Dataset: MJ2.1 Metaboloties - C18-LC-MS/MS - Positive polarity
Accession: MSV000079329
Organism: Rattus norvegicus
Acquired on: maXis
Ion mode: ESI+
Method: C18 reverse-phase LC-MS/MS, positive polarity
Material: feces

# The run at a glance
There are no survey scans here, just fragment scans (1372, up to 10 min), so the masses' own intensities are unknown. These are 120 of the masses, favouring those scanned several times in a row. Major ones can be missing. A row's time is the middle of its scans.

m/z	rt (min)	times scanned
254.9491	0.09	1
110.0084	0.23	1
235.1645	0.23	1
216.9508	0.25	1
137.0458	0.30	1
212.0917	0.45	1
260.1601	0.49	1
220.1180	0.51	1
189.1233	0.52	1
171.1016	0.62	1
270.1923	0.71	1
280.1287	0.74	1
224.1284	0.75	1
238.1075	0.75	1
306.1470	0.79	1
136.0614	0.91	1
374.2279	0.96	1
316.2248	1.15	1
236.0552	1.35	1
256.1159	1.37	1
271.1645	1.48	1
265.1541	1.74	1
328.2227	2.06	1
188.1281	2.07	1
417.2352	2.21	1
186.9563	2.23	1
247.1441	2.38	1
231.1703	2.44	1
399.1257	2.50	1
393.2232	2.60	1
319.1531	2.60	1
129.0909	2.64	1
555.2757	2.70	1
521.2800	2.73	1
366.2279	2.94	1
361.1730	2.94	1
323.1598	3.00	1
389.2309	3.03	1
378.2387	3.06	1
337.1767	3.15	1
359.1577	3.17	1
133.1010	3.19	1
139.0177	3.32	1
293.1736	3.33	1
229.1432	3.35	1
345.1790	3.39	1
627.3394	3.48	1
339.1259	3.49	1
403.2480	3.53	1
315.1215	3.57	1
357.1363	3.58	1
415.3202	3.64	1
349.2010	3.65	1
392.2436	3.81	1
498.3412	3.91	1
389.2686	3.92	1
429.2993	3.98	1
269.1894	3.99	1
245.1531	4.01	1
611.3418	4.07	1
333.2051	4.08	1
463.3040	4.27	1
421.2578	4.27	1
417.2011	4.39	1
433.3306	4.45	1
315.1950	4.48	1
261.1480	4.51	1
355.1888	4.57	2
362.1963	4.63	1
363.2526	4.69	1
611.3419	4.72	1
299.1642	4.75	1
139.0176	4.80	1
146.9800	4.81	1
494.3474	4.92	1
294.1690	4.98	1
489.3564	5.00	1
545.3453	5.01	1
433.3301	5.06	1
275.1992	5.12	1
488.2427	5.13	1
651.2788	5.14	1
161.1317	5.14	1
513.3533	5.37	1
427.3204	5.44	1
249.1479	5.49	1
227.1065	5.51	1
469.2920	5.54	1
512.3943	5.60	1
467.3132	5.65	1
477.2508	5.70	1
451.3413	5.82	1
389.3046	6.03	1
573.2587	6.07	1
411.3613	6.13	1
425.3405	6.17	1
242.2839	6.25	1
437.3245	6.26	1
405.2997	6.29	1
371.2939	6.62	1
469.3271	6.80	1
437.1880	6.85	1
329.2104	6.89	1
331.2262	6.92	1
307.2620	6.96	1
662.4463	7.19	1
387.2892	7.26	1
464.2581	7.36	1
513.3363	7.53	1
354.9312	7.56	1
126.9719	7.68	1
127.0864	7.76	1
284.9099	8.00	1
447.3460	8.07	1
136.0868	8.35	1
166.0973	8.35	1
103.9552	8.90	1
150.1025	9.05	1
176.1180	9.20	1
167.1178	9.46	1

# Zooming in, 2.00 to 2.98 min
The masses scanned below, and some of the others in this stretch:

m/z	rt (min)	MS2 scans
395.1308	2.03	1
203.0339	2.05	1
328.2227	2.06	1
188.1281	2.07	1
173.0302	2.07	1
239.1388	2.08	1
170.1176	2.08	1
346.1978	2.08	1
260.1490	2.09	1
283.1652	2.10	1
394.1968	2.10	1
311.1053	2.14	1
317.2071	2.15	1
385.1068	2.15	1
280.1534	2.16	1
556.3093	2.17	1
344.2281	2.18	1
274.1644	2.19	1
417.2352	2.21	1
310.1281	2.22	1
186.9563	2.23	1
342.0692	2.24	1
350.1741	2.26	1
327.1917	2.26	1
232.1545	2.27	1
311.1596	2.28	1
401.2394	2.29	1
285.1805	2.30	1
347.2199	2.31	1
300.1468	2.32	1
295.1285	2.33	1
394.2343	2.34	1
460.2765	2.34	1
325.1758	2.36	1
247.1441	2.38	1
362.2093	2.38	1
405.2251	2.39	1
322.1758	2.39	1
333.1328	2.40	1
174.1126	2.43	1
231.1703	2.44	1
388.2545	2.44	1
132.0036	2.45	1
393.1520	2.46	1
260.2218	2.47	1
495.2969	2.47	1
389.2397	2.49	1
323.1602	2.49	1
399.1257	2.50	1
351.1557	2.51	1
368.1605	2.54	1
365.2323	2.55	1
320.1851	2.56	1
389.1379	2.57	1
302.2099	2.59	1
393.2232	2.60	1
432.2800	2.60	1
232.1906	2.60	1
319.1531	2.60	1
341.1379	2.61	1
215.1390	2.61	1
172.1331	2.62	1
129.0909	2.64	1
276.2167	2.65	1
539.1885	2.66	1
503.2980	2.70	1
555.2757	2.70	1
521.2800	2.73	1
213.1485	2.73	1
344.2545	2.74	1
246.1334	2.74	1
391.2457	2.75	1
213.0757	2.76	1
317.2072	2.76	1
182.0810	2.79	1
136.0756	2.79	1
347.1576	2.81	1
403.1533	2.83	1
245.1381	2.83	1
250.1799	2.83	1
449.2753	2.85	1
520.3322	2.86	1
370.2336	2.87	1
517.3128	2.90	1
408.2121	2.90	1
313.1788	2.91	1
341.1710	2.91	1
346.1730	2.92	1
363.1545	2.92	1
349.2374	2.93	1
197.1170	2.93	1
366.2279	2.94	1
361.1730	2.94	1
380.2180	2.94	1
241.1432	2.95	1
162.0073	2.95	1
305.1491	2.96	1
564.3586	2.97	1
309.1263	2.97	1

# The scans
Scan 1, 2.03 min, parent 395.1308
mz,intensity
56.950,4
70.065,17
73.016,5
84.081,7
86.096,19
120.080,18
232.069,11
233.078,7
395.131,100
Precursor loses C6H10O5 to 233.078. Fragments with one fitting formula: 120.080 C8H10N+, 86.096 C5H12N+, 84.081 C5H10N+, 70.065 C4H8N+. Commonly read as 120.080 (phenylalanine immonium), 86.096 (leucine or isoleucine immonium), 84.081 (lysine or pipecolate immonium), though other structures fit.

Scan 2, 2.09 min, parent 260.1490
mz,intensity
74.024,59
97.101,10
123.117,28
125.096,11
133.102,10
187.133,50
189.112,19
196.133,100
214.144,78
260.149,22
C12H22NO5+; most likely C12H21NO5 as [M+H]+. No structure assigned.
Assigned peaks: 260.149: precursor; 214.144: C11H20NO3+ (CH2O2 lost); 196.133: C11H18NO2+ (CH2O2 + H2O lost); 189.112: C9H17O4+ (C3H5NO lost); 187.133: C10H19O3+ (C2H3NO2 lost); 133.102: C10H13+; 125.096: C8H13O+; 123.117: C9H15+; 97.101: C7H13+; 74.024: C2H4NO2+

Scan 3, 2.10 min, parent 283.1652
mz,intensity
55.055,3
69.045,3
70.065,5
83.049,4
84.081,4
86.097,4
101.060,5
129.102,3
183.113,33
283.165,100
Formula only (level 4): C14H22N2O4, [M+H]+.
Assigned peaks: 283.165: precursor; 183.113: C9H15N2O2+; 129.102: C6H13N2O+; 101.060: C5H9O2+; 86.097: C5H12N+; 84.081: C5H10N+; 83.049: C5H7O+; 70.065: C4H8N+; 69.045: C3H5N2+; 55.055: C4H7+

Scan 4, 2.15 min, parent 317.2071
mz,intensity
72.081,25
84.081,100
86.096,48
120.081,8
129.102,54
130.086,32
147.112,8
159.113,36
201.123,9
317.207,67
C15H29N2O5+; most likely C15H28N2O5 as [M+H]+. No structure assigned. Class: Carboxylic acids and derivatives.
Assigned peaks: 317.207: precursor; 201.123: C9H17N2O3+; 159.113: C7H15N2O2+; 147.112: C6H15N2O2+; 130.086: C6H12NO2+; 129.102: C6H13N2O+; 120.081: C8H10N+; 86.096: C5H12N+; 84.081: C5H10N+; 72.081: C4H10N+
Candidates for C15H28N2O5 [M+H]+, with the chance of each: 9-[[(1S)-5-amino-1-carboxypentyl]amino]-9-oxononanoic acid, NCCCCC(NC(=O)CCCCCCCC(=O)O)C(=O)O (in silico) 0.15; 9-[[(5S)-5-amino-5-carboxypentyl]amino]-9-oxononanoic acid, NC(CCCCNC(=O)CCCCCCCC(=O)O)C(=O)O 0.07; not listed 0.78

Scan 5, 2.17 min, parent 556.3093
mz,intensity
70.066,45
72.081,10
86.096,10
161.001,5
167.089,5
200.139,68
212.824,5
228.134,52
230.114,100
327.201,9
C24H42N7O8+; most likely C24H41N7O8 as [M+H]+. No structure assigned.
Assigned peaks: 327.201: C14H31O8+; 230.114: C9H16N3O4+; 228.134: C10H18N3O3+; 200.139: C9H18N3O2+; 86.096: C5H12N+; 72.081: C4H10N+; 70.066: C4H8N+
Candidates for C24H41N7O8 [M+H]+, with the chance of each: CCC(C)C(NC(=O)C(N)CC(N)=O)C(=O)NC(C(=O)N1CCCC1C(=O)NC(CC(N)=O)C(=O)O)C(C)C (in silico) 0.12; CC(C)CC(NC(=O)C(N)CC(N)=O)C(=O)NC(C(=O)N1CCCC1C(=O)NC(CC(N)=O)C(=O)O)C(C)C (in silico) 0.03; not listed 0.85

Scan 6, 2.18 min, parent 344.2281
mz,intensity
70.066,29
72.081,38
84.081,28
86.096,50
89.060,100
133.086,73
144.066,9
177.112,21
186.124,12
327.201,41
The ion is C14H34NO8+. Class: Organooxygen compounds.
Assigned peaks: 327.201: C14H31O8+ (NH3 lost); 177.112: C8H17O4+; 133.086: C6H13O3+; 89.060: C4H9O2+

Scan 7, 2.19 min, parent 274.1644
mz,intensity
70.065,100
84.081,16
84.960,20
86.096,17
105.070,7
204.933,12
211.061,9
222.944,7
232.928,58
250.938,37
Fragments with one fitting formula: 105.070 C8H9+, 86.096 C5H12N+, 84.081 C5H10N+, 70.065 C4H8N+. Commonly read as 86.096 (leucine or isoleucine immonium), 84.081 (lysine or pipecolate immonium), 70.065 (proline immonium), though other structures fit.

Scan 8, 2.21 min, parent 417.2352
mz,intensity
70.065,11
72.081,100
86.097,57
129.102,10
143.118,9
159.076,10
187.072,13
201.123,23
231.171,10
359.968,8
C18H33N4O7+; most likely C18H32N4O7 as [M+H]+. No structure assigned.
Assigned peaks: 231.171: C11H23N2O3+; 201.123: C9H17N2O3+; 187.072: C7H11N2O4+; 159.076: C6H11N2O3+; 143.118: C7H15N2O+; 129.102: C6H13N2O+; 86.097: C5H12N+; 72.081: C4H10N+; 70.065: C4H8N+

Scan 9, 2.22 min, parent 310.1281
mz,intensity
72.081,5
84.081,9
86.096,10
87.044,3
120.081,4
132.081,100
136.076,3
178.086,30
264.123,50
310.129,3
Formula C15H19NO6 ([M+H]+), rings plus double bonds: 7. No structure assigned.
Assigned peaks: 310.129: precursor; 264.123: C14H18NO4+ (CH2O2 lost); 178.086: C10H12NO2+; 132.081: C9H10N+; 86.096: C5H12N+; 84.081: C5H10N+; 72.081: C4H10N+

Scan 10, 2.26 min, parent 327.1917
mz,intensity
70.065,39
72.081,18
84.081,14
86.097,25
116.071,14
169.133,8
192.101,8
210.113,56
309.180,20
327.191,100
C16H27N2O5+; most likely C16H26N2O5 as [M+H]+. No structure assigned. Class: Carboxylic acids and derivatives.
Assigned peaks: 327.191: precursor; 309.180: C16H25N2O4+ (H2O lost); 210.113: C11H16NO3+; 192.101: C11H14NO2+; 169.133: C9H17N2O+; 116.071: C5H10NO2+; 86.097: C5H12N+; 84.081: C5H10N+; 72.081: C4H10N+; 70.065: C4H8N+

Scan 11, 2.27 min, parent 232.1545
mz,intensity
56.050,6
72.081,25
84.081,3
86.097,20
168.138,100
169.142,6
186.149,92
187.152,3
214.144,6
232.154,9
The ion is C11H22NO4+. Class: Carboxylic acids and derivatives.
Assigned peaks: 232.154: precursor; 214.144: C11H20NO3+ (H2O lost); 186.149: C10H20NO2+ (CH2O2 lost); 168.138: C10H18NO+ (CH2O2 + H2O lost); 86.097: C5H12N+; 72.081: C4H10N+; 56.050: C3H6N+

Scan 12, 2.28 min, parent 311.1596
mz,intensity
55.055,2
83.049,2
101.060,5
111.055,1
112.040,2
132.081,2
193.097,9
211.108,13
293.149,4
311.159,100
Ion formula probably C15H23N2O5+.
Assigned peaks: 311.159: precursor; 293.149: C15H21N2O4+ (H2O lost); 211.108: C10H15N2O3+; 193.097: C10H13N2O2+; 132.081: C9H10N+; 112.040: C5H6NO2+; 111.055: C5H7N2O+; 101.060: C5H9O2+; 83.049: C5H7O+; 55.055: C4H7+
Candidates for C15H22N2O5 [M+H]+, with the chance of each: 5-[[3-(4-carboxybutoxy)-2-pyridinyl]amino]pentanoic acid, O=C(O)CCCCNc1ncccc1OCCCCC(=O)O 0.31; O=C(O)CCCCN(CCCCC(=O)O)c1ncccc1O (in silico) 0.03; not listed 0.66

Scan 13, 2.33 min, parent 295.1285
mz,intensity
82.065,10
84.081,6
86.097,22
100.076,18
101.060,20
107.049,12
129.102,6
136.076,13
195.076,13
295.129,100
Ion formula probably C14H19N2O5+.
Assigned peaks: 295.129: precursor; 195.076: C9H11N2O3+; 136.076: C8H10NO+; 129.102: C6H13N2O+; 107.049: C7H7O+; 101.060: C5H9O2+; 100.076: C5H10NO+; 86.097: C5H12N+; 84.081: C5H10N+; 82.065: C5H8N+

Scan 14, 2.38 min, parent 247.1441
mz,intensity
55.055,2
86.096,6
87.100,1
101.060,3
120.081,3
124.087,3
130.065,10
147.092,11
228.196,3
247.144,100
The ion is C14H19N2O2+.
Assigned peaks: 247.144: precursor; 147.092: C9H11N2+; 130.065: C9H8N+; 120.081: C8H10N+; 101.060: C5H9O2+; 86.096: C5H12N+; 55.055: C4H7+

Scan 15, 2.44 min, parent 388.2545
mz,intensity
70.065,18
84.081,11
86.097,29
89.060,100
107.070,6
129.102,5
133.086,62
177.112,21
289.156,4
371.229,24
The ion is C16H38NO9+. Class: Organooxygen compounds.
Assigned peaks: 177.112: C8H17O4+; 133.086: C6H13O3+; 107.070: C4H11O3+; 89.060: C4H9O2+

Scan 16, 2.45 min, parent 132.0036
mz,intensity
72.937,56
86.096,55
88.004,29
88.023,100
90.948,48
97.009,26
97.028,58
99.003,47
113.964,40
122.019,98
No annotation.

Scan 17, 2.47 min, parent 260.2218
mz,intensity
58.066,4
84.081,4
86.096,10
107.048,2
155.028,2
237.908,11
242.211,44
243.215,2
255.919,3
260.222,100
The ion is C14H30NO3+.
Assigned peaks: 260.222: precursor; 242.211: C14H28NO2+ (H2O lost); 107.048: C7H7O+; 86.096: C5H12N+; 84.081: C5H10N+; 58.066: C3H8N+

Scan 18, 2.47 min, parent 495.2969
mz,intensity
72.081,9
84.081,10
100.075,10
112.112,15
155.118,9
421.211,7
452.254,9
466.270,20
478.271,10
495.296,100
C28H39N4O4+; most likely C28H38N4O4 as [M+H]+. No structure assigned. Class: Macrolactams.
Assigned peaks: 495.296: precursor; 478.271: C28H36N3O4+ (NH3 lost); 466.270: C27H36N3O4+ (CH3N lost); 452.254: C26H34N3O4+ (C2H5N lost); 421.211: C25H29N2O4+ (C3H10N2 lost); 155.118: C8H15N2O+; 112.112: C7H14N+; 100.075: C5H10NO+; 84.081: C5H10N+; 72.081: C4H10N+
Candidates for C28H38N4O4 [M+H]+, with the chance of each: O=C1CC2NCCCNCCCCN(CCCN1)C(=O)CCc1ccc(O)c(c1)Oc1ccc2cc1 (in silico) 0.17; O=C1CC2NCCCNCCCCN(CCCN1)C(=O)C(Cc1ccc(O)cc1)c1cc2ccc1O (in silico) 0.03; not listed 0.80

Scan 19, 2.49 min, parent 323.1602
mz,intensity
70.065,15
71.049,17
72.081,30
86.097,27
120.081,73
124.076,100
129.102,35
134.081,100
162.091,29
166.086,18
Ion formula probably C16H23N2O5+. Class: Carboxylic acids and derivatives.
Assigned peaks: 166.086: C9H12NO2+; 162.091: C10H12NO+; 134.081: C5H12NO3+; 129.102: C6H13N2O+; 124.076: C7H10NO+; 120.081: C8H10N+; 86.097: C5H12N+; 72.081: C4H10N+; 71.049: C4H7O+; 70.065: C4H8N+

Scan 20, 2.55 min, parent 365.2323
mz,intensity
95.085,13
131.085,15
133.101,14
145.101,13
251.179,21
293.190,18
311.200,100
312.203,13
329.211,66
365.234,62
Level 3: related to the [M+H-H2O]+ ion of 3alpha,6beta,7beta,12alpha-Tetrahydroxy-5beta-cholan-24-oic Acid, CC(CCC(=O)O)C1CCC2C3C(O)C(O)C4CC(O)CCC4(C)C3CC(O)C12C, with -C3H6 (-42.0470 Da). That gives C21H33O5+. The link is tentative.
Assigned peaks: 365.234: precursor; 329.211: C21H29O3+ (2 H2O lost); 311.200: C21H27O2+ (3 H2O lost); 293.190: C21H25O+; 145.101: C11H13+; 133.101: C10H13+; 131.085: C10H11+; 95.085: C7H11+

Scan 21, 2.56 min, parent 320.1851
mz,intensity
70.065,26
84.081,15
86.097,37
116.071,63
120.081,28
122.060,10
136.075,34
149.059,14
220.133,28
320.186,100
The ion is C18H26NO4+.
Assigned peaks: 320.186: precursor; 220.133: C13H18NO2+; 149.059: C9H9O2+; 136.075: C8H10NO+; 122.060: C7H8NO+; 120.081: C8H10N+; 116.071: C5H10NO2+; 86.097: C5H12N+; 84.081: C5H10N+; 70.065: C4H8N+

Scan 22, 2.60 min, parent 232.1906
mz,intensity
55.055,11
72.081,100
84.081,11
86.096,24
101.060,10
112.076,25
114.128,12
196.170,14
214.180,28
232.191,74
C12H26NO3+; most likely C12H25NO3 as [M+H]+. No structure assigned.
Assigned peaks: 232.191: precursor; 214.180: C12H24NO2+ (H2O lost); 196.170: C12H22NO+ (2 H2O lost); 114.128: C7H16N+; 112.076: C6H10NO+; 101.060: C5H9O2+; 86.096: C5H12N+; 84.081: C5H10N+; 72.081: C4H10N+; 55.055: C4H7+

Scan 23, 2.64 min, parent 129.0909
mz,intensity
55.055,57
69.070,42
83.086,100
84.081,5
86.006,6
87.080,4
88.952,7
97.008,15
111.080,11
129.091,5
C7H13O2+; most likely C7H12O2 as [M+H]+. No structure assigned. Class: Lactones.
Assigned peaks: 129.091: precursor; 111.080: C7H11O+ (H2O lost); 83.086: C6H11+ (CH2O2 lost); 69.070: C5H9+ (C2H4O2 lost); 55.055: C4H7+ (C3H6O2 lost)

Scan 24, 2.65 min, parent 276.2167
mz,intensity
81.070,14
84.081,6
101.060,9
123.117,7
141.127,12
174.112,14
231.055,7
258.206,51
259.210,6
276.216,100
C14H30NO4+; most likely C14H29NO4 as [M+H]+. No structure assigned.
Assigned peaks: 276.216: precursor; 258.206: C14H28NO3+ (H2O lost); 174.112: C8H16NO3+; 141.127: C9H17O+; 123.117: C9H15+; 101.060: C5H9O2+; 84.081: C5H10N+; 81.070: C6H9+

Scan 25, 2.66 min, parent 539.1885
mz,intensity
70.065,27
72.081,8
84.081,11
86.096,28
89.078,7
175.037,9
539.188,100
Fragments with one fitting formula: 86.096 C5H12N+, 84.081 C5H10N+, 72.081 C4H10N+, 70.065 C4H8N+. Commonly read as 86.096 (leucine or isoleucine immonium), 84.081 (lysine or pipecolate immonium), 70.065 (proline immonium), though other structures fit.

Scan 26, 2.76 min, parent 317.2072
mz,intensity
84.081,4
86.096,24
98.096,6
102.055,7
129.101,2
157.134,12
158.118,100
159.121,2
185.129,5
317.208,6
C15H29N2O5+; most likely C15H28N2O5 as [M+H]+. No structure assigned. Class: Carboxylic acids and derivatives.
Assigned peaks: 317.208: precursor; 185.129: C9H17N2O2+; 158.118: C8H16NO2+; 157.134: C8H17N2O+; 102.055: C4H8NO2+; 98.096: C6H12N+; 86.096: C5H12N+

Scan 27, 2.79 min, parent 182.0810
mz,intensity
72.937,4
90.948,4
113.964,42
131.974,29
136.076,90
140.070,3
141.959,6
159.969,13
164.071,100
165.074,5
C9H12NO3+; most likely C9H11NO3 as [M+H]+. No structure assigned.
Assigned peaks: 164.071: C9H10NO2+ (H2O lost); 136.076: C8H10NO+ (CH2O2 lost)

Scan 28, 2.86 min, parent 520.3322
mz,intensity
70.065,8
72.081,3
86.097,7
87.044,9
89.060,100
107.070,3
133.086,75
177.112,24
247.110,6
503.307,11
The ion is C22H50NO12+. Class: Organooxygen compounds.
Assigned peaks: 503.307: C22H47O12+ (NH3 lost); 177.112: C8H17O4+; 133.086: C6H13O3+; 89.060: C4H9O2+; 87.044: C4H7O2+

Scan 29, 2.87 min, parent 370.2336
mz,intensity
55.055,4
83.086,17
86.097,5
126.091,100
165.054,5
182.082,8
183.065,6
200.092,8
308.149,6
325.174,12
Ion formula probably C18H32N3O5+. Another ion of the same compound would help confirm this.
Assigned peaks: 325.174: C16H25N2O5+ (C2H7N lost); 200.092: C9H14NO4+; 183.065: C9H11O4+; 182.082: C9H12NO3+; 165.054: C9H9O3+; 126.091: C7H12NO+; 86.097: C5H12N+; 83.086: C6H11+; 55.055: C4H7+

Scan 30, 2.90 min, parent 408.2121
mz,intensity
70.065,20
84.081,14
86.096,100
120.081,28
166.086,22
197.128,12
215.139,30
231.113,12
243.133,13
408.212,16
C20H30N3O6+; most likely C20H29N3O6 as [M+H]+. No structure assigned. Class: Polypeptides.
Assigned peaks: 408.212: precursor; 243.133: C11H19N2O4+; 231.113: C13H15N2O2+; 215.139: C10H19N2O3+; 197.128: C10H17N2O2+; 166.086: C9H12NO2+; 120.081: C8H10N+; 86.096: C5H12N+; 84.081: C5H10N+; 70.065: C4H8N+
Candidates for C20H29N3O6 [M+H]+, with the chance of each: Glu-Phe-Ile, CCC(C)C(NC(=O)C(Cc1ccccc1)NC(=O)C(N)CCC(=O)O)C(=O)O 0.10; Glu-Ile-Phe, CCC(C)C(NC(=O)C(N)CCC(=O)O)C(=O)NC(Cc1ccccc1)C(=O)O 0.07; not listed 0.83

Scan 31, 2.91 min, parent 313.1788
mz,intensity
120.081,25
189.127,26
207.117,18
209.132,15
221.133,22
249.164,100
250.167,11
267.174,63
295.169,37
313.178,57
Precursor ion composition C20H25O3+; no structure assigned.
Assigned peaks: 313.178: precursor; 295.169: C20H23O2+ (H2O lost); 267.174: C19H23O+ (CH2O2 lost); 249.164: C19H21+ (CH2O2 + H2O lost); 221.133: C17H17+ (C3H8O3 lost); 209.132: C16H17+; 207.117: C16H15+; 189.127: C13H17O+

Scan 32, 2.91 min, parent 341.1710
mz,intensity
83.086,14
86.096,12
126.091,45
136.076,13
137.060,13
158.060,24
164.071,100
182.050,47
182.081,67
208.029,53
Ion formula probably C16H25N2O6+. The call may need more than this one scan.
Assigned peaks: 182.081: C9H12NO3+; 164.071: C9H10NO2+; 158.060: C10H8NO+; 137.060: C8H9O2+; 136.076: C8H10NO+; 126.091: C7H12NO+; 86.096: C5H12N+; 83.086: C6H11+

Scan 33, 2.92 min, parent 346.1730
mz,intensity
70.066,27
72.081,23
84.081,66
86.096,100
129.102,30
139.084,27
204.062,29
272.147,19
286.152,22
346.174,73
Precursor loses C2H4O2 to 286.152. Fragments with one fitting formula: 129.102 C6H13N2O+, 86.096 C5H12N+, 84.081 C5H10N+, 72.081 C4H10N+, 70.066 C4H8N+. Commonly read as 86.096 (leucine or isoleucine immonium), 84.081 (lysine or pipecolate immonium), 70.066 (proline immonium), though other structures fit.

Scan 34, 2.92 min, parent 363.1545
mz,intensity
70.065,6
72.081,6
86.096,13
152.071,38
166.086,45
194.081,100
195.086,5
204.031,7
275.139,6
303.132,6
Ion formula probably C18H23N2O6+.
Assigned peaks: 303.132: C16H19N2O4+ (C2H4O2 lost); 275.139: C15H19N2O3+ (C3H4O3 lost); 194.081: C10H12NO3+; 166.086: C9H12NO2+; 152.071: C8H10NO2+; 86.096: C5H12N+; 72.081: C4H10N+; 70.065: C4H8N+

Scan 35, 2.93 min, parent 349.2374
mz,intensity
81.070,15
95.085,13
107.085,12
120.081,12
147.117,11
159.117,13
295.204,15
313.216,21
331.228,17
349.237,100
Precursor loses H2O to 331.228, 2 H2O to 313.216. Fragments with one fitting formula: 159.117 C12H15+, 147.117 C11H15+, 120.081 C8H10N+, 107.085 C8H11+, 95.085 C7H11+, 81.070 C6H9+. Commonly read as 120.081 (phenylalanine immonium), though other structures fit.

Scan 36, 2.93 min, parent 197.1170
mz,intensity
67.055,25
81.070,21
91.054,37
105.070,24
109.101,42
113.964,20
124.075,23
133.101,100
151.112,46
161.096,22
The ion is C11H17O3+.
Assigned peaks: 161.096: C11H13O+ (2 H2O lost); 151.112: C10H15O+ (CH2O2 lost); 133.101: C10H13+ (CH2O2 + H2O lost); 109.101: C8H13+ (C3H4O3 lost); 105.070: C8H9+ (C3H8O3 lost); 91.054: C7H7+; 81.070: C6H9+; 67.055: C5H7+
Candidates for C11H16O3 [M+H]+, with the chance of each: Loliolide, CC1(C)CC(O)CC2(C)OC(=O)C=C12 0.26; 1-oxacyclododec-9-ene-2,12-dione, O=C1CC=CCCCCCCC(=O)O1 0.04; not listed 0.70

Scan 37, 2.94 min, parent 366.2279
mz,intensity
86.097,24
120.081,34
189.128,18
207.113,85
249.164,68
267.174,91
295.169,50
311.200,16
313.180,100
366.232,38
The ion is C20H32NO5+.
Assigned peaks: 313.180: C20H25O3+ (2 H2O + NH3 lost); 295.169: C20H23O2+; 267.174: C19H23O+; 249.164: C19H21+; 189.128: C13H17O+

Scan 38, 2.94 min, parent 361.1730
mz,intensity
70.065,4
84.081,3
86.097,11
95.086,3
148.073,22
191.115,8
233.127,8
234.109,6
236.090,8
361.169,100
Fragments with one fitting formula: 95.086 C7H11+, 86.097 C5H12N+, 84.081 C5H10N+, 70.065 C4H8N+. Commonly read as 86.097 (leucine or isoleucine immonium), 70.065 (proline immonium), though other structures fit.

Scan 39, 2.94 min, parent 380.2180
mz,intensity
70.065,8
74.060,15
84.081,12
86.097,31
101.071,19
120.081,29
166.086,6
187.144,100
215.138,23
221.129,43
C19H30N3O5+; most likely C19H29N3O5 as [M+H]+. No structure assigned. Class: Polypeptides.
Assigned peaks: 221.129: C12H17N2O2+; 215.138: C10H19N2O3+; 187.144: C9H19N2O2+; 166.086: C9H12NO2+; 120.081: C8H10N+; 101.071: C4H9N2O+; 86.097: C5H12N+; 84.081: C5H10N+; 74.060: C3H8NO+; 70.065: C4H8N+
Candidates for C19H29N3O5 [M+H]+, with the chance of each: Thr-Phe-Ile, CCC(C)C(NC(=O)C(Cc1ccccc1)NC(=O)C(N)C(C)O)C(=O)O 0.16; Thr-Phe-Leu, CC(C)CC(NC(=O)C(Cc1ccccc1)NC(=O)C(N)C(C)O)C(=O)O 0.05; not listed 0.79

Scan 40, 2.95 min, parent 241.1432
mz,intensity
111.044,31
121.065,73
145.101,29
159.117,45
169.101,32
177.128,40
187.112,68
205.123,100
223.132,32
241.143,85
Precursor loses H2O to 223.132, 2 H2O to 205.123, 3 H2O to 187.112, CH2O2 + H2O to 177.128. Fragments with one fitting formula: 121.065 C8H9O+, 111.044 C6H7O2+.

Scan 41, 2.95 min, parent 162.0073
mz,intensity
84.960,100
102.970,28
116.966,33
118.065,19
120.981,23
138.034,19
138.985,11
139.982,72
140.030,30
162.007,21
Reads as inorganic or metal-containing ion.

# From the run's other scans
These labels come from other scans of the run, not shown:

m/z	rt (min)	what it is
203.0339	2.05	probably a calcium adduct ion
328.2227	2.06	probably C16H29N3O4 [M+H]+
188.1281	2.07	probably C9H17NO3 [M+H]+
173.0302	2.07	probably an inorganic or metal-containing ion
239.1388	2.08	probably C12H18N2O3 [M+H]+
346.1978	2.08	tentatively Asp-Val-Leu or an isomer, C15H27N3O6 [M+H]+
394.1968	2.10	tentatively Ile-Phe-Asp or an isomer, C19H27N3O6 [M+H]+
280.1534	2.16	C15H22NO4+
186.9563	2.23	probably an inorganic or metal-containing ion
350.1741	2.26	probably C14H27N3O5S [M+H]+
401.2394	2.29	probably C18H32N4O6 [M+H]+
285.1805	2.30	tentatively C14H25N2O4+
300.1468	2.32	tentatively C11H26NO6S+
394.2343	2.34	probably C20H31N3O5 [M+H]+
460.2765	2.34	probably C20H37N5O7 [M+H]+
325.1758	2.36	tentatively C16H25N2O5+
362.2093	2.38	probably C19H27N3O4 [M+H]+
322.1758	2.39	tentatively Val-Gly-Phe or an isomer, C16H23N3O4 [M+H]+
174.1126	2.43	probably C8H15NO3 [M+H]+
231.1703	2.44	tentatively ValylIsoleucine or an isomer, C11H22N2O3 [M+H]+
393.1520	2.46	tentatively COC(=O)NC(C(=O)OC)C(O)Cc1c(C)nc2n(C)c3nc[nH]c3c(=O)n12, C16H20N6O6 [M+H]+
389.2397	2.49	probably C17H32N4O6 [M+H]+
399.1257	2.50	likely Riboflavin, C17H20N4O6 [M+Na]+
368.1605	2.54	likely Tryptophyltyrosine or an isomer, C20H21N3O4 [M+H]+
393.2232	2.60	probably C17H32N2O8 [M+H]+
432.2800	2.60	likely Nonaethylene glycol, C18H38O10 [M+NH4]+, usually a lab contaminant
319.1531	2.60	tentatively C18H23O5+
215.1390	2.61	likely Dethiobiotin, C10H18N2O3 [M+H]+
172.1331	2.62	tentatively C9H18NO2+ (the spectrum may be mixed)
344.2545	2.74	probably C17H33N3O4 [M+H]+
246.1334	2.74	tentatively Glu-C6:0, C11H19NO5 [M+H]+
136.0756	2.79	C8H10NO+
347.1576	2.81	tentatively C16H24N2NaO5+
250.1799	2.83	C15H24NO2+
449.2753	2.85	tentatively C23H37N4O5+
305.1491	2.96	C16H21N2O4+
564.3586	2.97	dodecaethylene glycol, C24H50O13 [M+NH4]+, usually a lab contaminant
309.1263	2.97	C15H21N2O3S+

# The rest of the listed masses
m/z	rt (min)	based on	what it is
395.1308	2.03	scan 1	unlabelled
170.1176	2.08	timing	probably [M+H-H2O]+ of the molecule that gives 188.1281 (C9H17NO3)
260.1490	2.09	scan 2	probably C12H21NO5 [M+H]+
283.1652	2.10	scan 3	probably C14H22N2O4 [M+H]+
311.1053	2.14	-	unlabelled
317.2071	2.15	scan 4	probably C15H28N2O5 [M+H]+
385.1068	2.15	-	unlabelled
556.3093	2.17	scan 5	probably C24H41N7O8 [M+H]+
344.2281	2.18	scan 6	C14H34NO8+
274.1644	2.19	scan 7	unlabelled
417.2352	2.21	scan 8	probably C18H32N4O7 [M+H]+
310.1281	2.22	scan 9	probably C15H19NO6 [M+H]+
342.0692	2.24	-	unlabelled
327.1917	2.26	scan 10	probably C16H26N2O5 [M+H]+
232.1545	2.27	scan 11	C11H22NO4+
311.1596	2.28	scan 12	tentatively C15H23N2O5+
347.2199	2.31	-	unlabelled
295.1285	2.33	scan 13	tentatively C14H19N2O5+
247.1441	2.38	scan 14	C14H19N2O2+
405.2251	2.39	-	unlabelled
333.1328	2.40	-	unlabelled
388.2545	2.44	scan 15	C16H38NO9+
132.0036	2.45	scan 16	unlabelled
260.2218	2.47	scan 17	C14H30NO3+
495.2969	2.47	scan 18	probably C28H38N4O4 [M+H]+
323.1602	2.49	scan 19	tentatively C16H23N2O5+
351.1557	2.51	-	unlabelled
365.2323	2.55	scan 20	C21H33O5+
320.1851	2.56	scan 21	C18H26NO4+
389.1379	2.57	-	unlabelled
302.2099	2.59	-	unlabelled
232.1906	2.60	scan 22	probably C12H25NO3 [M+H]+
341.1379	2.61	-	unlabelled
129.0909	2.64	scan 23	probably C7H12O2 [M+H]+
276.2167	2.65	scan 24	probably C14H29NO4 [M+H]+
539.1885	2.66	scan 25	unlabelled
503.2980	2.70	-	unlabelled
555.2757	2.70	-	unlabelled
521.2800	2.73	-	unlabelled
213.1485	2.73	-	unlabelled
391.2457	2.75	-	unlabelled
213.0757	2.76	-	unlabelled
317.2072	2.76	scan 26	probably C15H28N2O5 [M+H]+
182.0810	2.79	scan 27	probably C9H11NO3 [M+H]+
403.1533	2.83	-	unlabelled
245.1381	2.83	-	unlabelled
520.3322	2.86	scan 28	C22H50NO12+
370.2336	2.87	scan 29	tentatively C18H32N3O5+
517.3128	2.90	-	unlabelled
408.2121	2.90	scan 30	probably C20H29N3O6 [M+H]+
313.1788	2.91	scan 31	C20H25O3+
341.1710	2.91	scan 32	tentatively C16H25N2O6+
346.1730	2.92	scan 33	unlabelled
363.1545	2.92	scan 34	tentatively C18H23N2O6+
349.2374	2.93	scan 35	unlabelled
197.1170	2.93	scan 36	C11H17O3+
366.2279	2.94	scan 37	C20H32NO5+
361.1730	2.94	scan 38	unlabelled
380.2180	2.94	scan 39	probably C19H29N3O5 [M+H]+
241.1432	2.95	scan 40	unlabelled
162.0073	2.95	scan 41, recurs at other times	probably an inorganic or metal-containing ion (perhaps background, or a peak's tail)

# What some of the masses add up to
- At 2.07 min, 2 masses probably come from one molecule, C9H17NO3: 188.1281 [M+H]+ and 170.1176 [M+H-H2O]+.